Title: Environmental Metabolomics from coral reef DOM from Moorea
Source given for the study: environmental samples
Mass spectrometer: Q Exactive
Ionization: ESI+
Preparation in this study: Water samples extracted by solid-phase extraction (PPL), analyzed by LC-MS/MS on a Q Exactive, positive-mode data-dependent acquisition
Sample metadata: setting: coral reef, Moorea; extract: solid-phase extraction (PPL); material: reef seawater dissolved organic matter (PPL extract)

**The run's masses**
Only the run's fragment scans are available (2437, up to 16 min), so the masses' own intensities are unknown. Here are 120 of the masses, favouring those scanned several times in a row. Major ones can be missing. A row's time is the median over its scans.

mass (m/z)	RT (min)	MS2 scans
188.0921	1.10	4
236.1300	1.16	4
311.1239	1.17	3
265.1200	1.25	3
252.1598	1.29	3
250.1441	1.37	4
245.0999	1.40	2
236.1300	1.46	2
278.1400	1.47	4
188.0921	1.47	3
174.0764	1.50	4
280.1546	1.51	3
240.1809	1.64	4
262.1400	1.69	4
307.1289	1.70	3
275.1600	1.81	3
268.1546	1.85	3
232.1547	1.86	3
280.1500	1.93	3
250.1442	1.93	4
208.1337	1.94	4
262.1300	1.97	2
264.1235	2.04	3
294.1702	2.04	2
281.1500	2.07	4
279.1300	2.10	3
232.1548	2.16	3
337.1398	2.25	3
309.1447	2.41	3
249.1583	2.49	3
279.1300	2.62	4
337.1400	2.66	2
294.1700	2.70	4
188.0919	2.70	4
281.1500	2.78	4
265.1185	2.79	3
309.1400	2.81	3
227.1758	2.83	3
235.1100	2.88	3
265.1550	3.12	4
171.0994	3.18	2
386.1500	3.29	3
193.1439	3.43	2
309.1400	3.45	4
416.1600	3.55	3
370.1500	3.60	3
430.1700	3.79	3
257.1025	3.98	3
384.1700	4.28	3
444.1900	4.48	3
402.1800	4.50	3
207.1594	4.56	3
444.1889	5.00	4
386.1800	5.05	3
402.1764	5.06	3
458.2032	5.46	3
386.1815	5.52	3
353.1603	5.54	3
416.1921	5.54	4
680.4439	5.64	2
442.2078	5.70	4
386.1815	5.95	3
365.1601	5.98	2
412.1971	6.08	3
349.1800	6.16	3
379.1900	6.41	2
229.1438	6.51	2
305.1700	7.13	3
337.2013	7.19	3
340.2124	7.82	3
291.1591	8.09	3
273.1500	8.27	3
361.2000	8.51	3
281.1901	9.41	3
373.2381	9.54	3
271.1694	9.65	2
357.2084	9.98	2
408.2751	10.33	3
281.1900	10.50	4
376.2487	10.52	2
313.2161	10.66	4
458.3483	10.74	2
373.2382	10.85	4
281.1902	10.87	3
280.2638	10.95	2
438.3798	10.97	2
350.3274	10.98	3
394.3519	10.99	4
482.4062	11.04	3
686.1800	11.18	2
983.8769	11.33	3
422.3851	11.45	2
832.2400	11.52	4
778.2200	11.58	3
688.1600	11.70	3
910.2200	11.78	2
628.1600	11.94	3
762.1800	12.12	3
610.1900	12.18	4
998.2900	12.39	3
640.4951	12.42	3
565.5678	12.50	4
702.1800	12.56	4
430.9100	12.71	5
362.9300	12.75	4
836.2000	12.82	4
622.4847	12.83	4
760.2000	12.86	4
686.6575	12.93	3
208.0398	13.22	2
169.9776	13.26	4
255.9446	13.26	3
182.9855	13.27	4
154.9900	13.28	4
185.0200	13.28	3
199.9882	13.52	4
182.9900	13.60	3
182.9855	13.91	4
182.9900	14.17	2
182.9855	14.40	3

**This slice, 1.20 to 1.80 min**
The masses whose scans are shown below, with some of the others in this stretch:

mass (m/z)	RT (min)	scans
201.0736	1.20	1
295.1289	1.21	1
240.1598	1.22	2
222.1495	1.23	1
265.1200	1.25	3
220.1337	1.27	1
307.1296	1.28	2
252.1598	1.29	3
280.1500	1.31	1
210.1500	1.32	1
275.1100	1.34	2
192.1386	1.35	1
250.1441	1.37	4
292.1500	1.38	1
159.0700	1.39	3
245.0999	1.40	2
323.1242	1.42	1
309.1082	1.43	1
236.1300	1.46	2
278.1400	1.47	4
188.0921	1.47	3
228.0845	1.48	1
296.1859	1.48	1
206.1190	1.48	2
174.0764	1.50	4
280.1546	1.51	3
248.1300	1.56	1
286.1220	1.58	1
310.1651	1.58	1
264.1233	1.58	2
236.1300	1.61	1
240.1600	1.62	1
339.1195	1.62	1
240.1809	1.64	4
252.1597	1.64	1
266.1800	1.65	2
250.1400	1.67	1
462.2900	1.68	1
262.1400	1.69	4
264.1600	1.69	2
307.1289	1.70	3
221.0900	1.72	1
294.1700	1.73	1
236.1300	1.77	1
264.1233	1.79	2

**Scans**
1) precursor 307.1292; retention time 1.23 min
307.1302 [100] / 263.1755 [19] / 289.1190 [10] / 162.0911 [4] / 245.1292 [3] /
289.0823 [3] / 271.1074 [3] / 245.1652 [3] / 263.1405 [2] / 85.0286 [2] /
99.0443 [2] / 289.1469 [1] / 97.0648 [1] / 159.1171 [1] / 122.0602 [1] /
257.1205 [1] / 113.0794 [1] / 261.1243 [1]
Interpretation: Best ion formula, uncertain: C15H19N2O5+.

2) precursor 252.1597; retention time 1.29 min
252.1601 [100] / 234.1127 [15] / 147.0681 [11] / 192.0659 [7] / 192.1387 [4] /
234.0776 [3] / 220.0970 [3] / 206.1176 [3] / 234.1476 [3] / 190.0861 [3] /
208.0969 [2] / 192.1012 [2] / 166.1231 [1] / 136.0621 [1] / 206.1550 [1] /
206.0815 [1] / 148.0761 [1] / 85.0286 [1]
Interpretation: Best ion formula, uncertain: C14H22NO3+.

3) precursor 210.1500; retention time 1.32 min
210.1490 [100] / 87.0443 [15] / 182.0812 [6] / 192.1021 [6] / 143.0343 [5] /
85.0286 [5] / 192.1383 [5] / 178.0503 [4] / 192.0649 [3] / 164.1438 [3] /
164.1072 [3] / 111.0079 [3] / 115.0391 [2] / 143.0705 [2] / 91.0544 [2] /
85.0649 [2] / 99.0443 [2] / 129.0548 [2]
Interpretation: Composition C12H20NO2+; not identified further.

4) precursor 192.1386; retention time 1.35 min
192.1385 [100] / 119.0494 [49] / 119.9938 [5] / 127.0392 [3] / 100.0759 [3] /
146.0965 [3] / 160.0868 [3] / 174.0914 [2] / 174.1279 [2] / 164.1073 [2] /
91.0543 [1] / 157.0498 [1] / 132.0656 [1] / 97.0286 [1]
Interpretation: Composition C12H18NO+; not identified further. Class: Benzene and substituted derivatives. A better scan would help confirm this.
Peak formulas, by exact mass:
  192.1385 C12H18NO+ (precursor)
  174.1279 C12H16N+ loss of H2O
  146.0965 C10H12N+ loss of C2H6O
  119.0494 C8H7O+ loss of C4H11N
  100.0759 C5H10NO+ loss of C7H8

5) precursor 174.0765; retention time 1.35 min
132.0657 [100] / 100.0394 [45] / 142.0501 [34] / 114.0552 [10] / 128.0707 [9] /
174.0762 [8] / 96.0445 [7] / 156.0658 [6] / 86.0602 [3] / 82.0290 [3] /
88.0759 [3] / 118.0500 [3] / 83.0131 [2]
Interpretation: Likely formula C7H11NO4 ([M+H]+, ion C7H12NO4+).
Peak formulas, by exact mass:
  174.0762 C7H12NO4+ (precursor)
  156.0658 C7H10NO3+ loss of H2O
  142.0501 C6H8NO3+ loss of CH4O
  132.0657 C5H10NO3+ loss of C2H2O
  128.0707 C6H10NO2+ loss of CH2O2
  114.0552 C5H8NO2+ loss of C2H4O2
  100.0394 C4H6NO2+ loss of C3H6O2
  96.0445 C5H6NO+ loss of C2H6O3

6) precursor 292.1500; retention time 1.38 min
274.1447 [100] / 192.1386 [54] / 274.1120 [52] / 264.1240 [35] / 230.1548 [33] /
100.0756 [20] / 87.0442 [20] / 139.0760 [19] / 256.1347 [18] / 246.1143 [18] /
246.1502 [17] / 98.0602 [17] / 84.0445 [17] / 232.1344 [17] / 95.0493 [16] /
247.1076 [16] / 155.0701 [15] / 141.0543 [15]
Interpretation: By mass alone: 155.0701 C8H11O3+, 100.0756 C5H10NO+, 98.0602 C5H8NO+, 95.0493 C6H7O+, 87.0442 C4H7O2+, 84.0445 C4H6NO+.

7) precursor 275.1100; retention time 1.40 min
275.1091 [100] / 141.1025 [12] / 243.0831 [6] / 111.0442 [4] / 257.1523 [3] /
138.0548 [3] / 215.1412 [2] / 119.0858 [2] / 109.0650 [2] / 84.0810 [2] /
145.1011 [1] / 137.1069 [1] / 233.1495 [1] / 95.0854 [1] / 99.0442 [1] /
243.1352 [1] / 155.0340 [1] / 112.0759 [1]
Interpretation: Mass differences fit CH4O to 243.0831. By mass alone: 141.1025 C7H13N2O+, 138.0548 C7H8NO2+, 119.0858 C9H11+, 112.0759 C6H10NO+, 111.0442 C6H7O2+, 109.0650 C7H9O+, 99.0442 C5H7O2+, 95.0854 C7H11+, 84.0810 C5H10N+.

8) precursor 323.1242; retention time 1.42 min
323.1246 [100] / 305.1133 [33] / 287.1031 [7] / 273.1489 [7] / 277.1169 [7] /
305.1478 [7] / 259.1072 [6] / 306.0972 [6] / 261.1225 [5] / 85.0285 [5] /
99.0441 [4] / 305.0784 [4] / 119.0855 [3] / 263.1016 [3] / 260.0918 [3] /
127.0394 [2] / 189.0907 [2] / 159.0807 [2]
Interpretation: Best ion formula, uncertain: C15H19N2O6+. A better scan would help confirm this.
Peak formulas, by exact mass:
  323.1246 C15H19N2O6+ (precursor)
  306.0972 C15H16NO6+ loss of NH3
  305.1133 C15H17N2O5+ loss of H2O
  287.1031 C15H15N2O4+ loss of 2 H2O
  260.0918 C14H14NO4+ loss of CH5NO2
  259.1072 C14H15N2O3+ loss of CH2O2 + H2O
  189.0907 C12H13O2+
  159.0807 C11H11O+
  127.0394 C6H7O3+
  119.0855 C9H11+
  99.0441 C5H7O2+
  85.0285 C4H5O2+

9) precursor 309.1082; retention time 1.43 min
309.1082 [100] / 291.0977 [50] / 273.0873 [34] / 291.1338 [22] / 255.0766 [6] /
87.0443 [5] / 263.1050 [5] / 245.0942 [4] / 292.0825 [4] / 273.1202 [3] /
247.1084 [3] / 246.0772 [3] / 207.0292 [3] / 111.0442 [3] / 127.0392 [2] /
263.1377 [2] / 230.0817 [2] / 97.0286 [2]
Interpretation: Likely formula C14H16N2O6 ([M+H]+, ion C14H17N2O6+).
Peak formulas, by exact mass:
  309.1082 C14H17N2O6+ (precursor)
  292.0825 C14H14NO6+ loss of NH3
  291.0977 C14H15N2O5+ loss of H2O
  273.0873 C14H13N2O4+ loss of 2 H2O
  255.0766 C14H11N2O3+ loss of 3 H2O
  247.1084 C13H15N2O3+ loss of CH2O3
  246.0772 C13H12NO4+ loss of CH5NO2
  230.0817 C13H12NO3+ loss of CH5NO3
  207.0292 C10H7O5+
  127.0392 C6H7O3+
  111.0442 C6H7O2+
  97.0286 C5H5O2+
  87.0443 C4H7O2+

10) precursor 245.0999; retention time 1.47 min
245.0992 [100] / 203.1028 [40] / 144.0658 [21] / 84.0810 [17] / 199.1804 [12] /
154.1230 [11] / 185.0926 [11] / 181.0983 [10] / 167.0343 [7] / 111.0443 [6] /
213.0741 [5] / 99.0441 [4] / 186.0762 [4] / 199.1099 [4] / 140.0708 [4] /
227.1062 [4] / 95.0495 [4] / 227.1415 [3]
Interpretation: Mass differences fit CH4O to 213.0741. By mass alone: 140.0708 C7H10NO2+, 95.0495 C6H7O+, 84.0810 C5H10N+.

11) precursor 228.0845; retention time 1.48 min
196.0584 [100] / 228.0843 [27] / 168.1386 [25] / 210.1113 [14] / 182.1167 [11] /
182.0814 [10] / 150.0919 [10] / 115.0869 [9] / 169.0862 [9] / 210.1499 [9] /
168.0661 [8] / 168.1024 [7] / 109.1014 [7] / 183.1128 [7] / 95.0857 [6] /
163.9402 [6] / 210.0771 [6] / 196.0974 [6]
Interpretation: Likely formula C8H15NO5 ([M+Na]+, ion C8H15NNaO5+).
Peak formulas, by exact mass:
  228.0843 C8H15NNaO5+ (precursor)
  196.0584 C7H11NNaO4+ loss of CH4O
  168.0661 C8H10NO3+
  95.0857 C7H11+

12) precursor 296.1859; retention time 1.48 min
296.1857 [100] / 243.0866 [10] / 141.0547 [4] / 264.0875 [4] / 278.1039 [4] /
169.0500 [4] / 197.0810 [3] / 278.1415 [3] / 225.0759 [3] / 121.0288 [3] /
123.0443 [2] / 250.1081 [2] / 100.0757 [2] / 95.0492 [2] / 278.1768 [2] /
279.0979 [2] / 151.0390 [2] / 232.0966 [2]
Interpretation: Composition C16H26NO4+; not identified further. A better scan would help confirm this.

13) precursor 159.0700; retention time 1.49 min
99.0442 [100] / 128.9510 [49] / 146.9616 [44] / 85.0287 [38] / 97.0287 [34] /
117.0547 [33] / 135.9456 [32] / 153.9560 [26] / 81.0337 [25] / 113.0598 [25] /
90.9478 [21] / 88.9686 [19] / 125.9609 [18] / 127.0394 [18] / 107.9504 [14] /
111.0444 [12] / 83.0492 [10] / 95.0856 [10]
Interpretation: Likely inorganic or metal-containing ion. A better scan would help confirm this.

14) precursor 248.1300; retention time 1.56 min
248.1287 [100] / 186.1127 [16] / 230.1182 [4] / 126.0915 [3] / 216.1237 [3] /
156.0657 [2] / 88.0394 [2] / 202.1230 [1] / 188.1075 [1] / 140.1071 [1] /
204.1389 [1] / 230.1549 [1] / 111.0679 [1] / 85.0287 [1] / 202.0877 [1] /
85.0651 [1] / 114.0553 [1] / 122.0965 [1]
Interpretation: Best ion formula, uncertain: C14H18NO3+.

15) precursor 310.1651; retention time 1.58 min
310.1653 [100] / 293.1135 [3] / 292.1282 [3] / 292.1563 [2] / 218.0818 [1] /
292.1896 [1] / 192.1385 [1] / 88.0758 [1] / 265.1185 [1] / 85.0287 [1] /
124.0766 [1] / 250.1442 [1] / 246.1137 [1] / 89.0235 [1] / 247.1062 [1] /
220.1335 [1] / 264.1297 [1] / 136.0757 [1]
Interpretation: Best ion formula, uncertain: C16H24NO5+. Another ion of the same compound would help confirm this.

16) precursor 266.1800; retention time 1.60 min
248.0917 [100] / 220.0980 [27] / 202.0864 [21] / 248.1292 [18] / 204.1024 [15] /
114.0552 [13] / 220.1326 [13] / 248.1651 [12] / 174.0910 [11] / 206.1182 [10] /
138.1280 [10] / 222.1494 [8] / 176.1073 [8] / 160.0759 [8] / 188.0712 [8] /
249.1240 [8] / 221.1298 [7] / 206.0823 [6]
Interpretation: No annotation.

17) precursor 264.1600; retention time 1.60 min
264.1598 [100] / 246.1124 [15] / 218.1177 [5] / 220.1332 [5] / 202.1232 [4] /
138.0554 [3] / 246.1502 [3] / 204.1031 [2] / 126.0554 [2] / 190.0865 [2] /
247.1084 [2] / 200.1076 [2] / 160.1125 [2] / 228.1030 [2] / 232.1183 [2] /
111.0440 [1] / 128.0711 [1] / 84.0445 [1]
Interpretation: Composition C15H22NO3+; not identified further.
Peak formulas, by exact mass:
  264.1598 C15H22NO3+ (precursor)
  246.1502 C15H20NO2+ loss of H2O
  220.1332 C13H18NO2+ loss of C2H4O
  218.1177 C13H16NO2+ loss of C2H6O
  204.1031 C12H14NO2+ loss of C3H8O
  202.1232 C13H16NO+ loss of C2H6O2
  200.1076 C13H14NO+
  190.0865 C11H12NO2+ loss of C4H10O
  160.1125 C11H14N+
  138.0554 C7H8NO2+
  128.0711 C6H10NO2+
  126.0554 C6H8NO2+
  111.0440 C6H7O2+
  84.0445 C4H6NO+

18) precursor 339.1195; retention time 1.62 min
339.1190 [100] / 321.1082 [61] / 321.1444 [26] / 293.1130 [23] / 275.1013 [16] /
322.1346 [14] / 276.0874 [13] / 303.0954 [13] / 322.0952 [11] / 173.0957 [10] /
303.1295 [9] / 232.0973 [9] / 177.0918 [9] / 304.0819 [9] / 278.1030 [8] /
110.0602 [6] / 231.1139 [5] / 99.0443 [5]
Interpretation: Likely formula C15H18N2O7 ([M+H]+, ion C15H19N2O7+).
Peak formulas, by exact mass:
  339.1190 C15H19N2O7+ (precursor)
  321.1082 C15H17N2O6+ loss of H2O
  304.0819 C15H14NO6+ loss of H2O + NH3
  293.1130 C14H17N2O5+ loss of CH2O2
  278.1030 C14H16NO5+ loss of CH3NO2
  276.0874 C14H14NO5+ loss of CH5NO2
  275.1013 C11H17NO7+•
  232.0973 C13H14NO3+
  231.1139 C13H15N2O2+
  177.0918 C11H13O2+
  173.0957 C12H13O+
  110.0602 C6H8NO+
  99.0443 C5H7O2+

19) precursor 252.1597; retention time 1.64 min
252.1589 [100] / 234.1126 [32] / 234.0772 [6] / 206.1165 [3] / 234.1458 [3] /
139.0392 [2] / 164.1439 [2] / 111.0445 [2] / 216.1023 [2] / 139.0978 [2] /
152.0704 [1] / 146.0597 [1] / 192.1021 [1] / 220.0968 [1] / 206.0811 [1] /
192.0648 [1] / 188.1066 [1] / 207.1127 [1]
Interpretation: Best ion formula, uncertain: C14H22NO3+.

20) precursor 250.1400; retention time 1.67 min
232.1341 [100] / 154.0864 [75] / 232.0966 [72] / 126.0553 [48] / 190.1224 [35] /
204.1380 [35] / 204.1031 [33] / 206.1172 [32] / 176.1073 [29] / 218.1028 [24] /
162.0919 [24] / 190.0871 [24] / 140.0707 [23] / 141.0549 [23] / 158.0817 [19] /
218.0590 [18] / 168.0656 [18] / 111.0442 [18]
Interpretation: By mass alone: 158.0817 C7H12NO3+, 154.0864 C8H12NO2+, 141.0549 C7H9O3+, 140.0707 C7H10NO2+, 126.0553 C6H8NO2+, 111.0442 C6H7O2+.

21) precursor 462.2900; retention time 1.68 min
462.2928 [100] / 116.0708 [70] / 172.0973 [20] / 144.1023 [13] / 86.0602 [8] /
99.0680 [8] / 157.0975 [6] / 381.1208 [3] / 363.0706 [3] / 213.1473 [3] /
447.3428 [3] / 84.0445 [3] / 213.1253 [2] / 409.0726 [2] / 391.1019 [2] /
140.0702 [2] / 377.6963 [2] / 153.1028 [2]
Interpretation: By mass alone: 172.0973 C8H14NO3+, 157.0975 C7H13N2O2+, 144.1023 C7H14NO2+, 116.0708 C5H10NO2+, 86.0602 C4H8NO+.

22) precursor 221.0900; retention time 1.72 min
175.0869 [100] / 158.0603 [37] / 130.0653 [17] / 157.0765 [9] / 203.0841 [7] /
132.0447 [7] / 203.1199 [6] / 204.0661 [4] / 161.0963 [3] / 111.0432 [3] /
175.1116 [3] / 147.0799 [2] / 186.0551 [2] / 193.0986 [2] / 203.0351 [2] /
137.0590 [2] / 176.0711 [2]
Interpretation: Not annotated.

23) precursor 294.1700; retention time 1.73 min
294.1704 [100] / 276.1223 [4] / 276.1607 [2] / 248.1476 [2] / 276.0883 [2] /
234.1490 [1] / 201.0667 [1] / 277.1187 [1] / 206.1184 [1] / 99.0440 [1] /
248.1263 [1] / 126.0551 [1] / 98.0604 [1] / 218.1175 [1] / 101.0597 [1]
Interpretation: Composition C16H24NO4+; not identified further. A better scan would help confirm this.

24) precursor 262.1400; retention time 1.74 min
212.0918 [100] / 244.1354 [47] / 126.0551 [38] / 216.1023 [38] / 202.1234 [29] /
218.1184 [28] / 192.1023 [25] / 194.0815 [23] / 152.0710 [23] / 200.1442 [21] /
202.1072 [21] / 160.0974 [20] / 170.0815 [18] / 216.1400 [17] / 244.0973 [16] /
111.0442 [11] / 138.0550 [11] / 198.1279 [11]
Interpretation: By mass alone: 170.0815 C8H12NO3+, 160.0974 C7H14NO3+, 152.0710 C8H10NO2+, 138.0550 C7H8NO2+, 126.0551 C6H8NO2+, 111.0442 C6H7O2+.

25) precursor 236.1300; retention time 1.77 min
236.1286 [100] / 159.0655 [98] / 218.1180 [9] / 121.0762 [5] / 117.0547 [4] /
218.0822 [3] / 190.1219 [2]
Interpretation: Best ion formula, uncertain: C13H18NO3+.

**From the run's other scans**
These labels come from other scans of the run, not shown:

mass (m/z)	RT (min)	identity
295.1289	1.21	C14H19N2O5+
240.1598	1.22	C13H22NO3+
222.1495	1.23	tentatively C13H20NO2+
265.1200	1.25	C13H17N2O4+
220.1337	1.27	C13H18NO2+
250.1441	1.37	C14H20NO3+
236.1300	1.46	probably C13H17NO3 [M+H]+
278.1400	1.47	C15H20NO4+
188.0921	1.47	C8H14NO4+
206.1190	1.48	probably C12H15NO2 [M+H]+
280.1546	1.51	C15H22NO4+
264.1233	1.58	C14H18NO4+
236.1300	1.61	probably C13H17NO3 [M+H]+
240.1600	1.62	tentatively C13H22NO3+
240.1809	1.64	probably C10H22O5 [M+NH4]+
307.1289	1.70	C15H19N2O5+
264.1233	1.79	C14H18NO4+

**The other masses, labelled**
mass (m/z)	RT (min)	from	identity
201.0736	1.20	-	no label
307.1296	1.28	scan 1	tentatively C15H19N2O5+
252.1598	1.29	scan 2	tentatively C14H22NO3+
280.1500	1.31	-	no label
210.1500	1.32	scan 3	probably C12H20NO2+
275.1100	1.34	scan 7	no label
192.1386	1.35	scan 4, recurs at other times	probably C12H18NO+ (perhaps background, or a peak's tail)
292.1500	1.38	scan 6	no label
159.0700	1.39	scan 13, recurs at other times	probably an inorganic or metal-containing ion (perhaps background, or a peak's tail)
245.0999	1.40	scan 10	no label
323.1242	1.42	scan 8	tentatively C15H19N2O6+
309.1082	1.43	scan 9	probably C14H16N2O6 [M+H]+
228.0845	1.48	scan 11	probably C8H15NO5 [M+Na]+
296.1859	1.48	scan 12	probably C16H26NO4+
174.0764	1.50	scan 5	probably C7H11NO4 [M+H]+
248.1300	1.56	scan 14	tentatively C14H18NO3+
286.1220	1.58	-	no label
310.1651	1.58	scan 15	tentatively C16H24NO5+
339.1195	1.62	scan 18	probably C15H18N2O7 [M+H]+
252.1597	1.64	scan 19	tentatively C14H22NO3+
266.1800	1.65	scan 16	no label
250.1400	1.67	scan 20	no label
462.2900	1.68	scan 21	no label
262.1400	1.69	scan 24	no label
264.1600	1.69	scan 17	C15H22NO3+
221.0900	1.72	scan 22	no label
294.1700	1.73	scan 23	probably C16H24NO4+
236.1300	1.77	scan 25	tentatively C13H18NO3+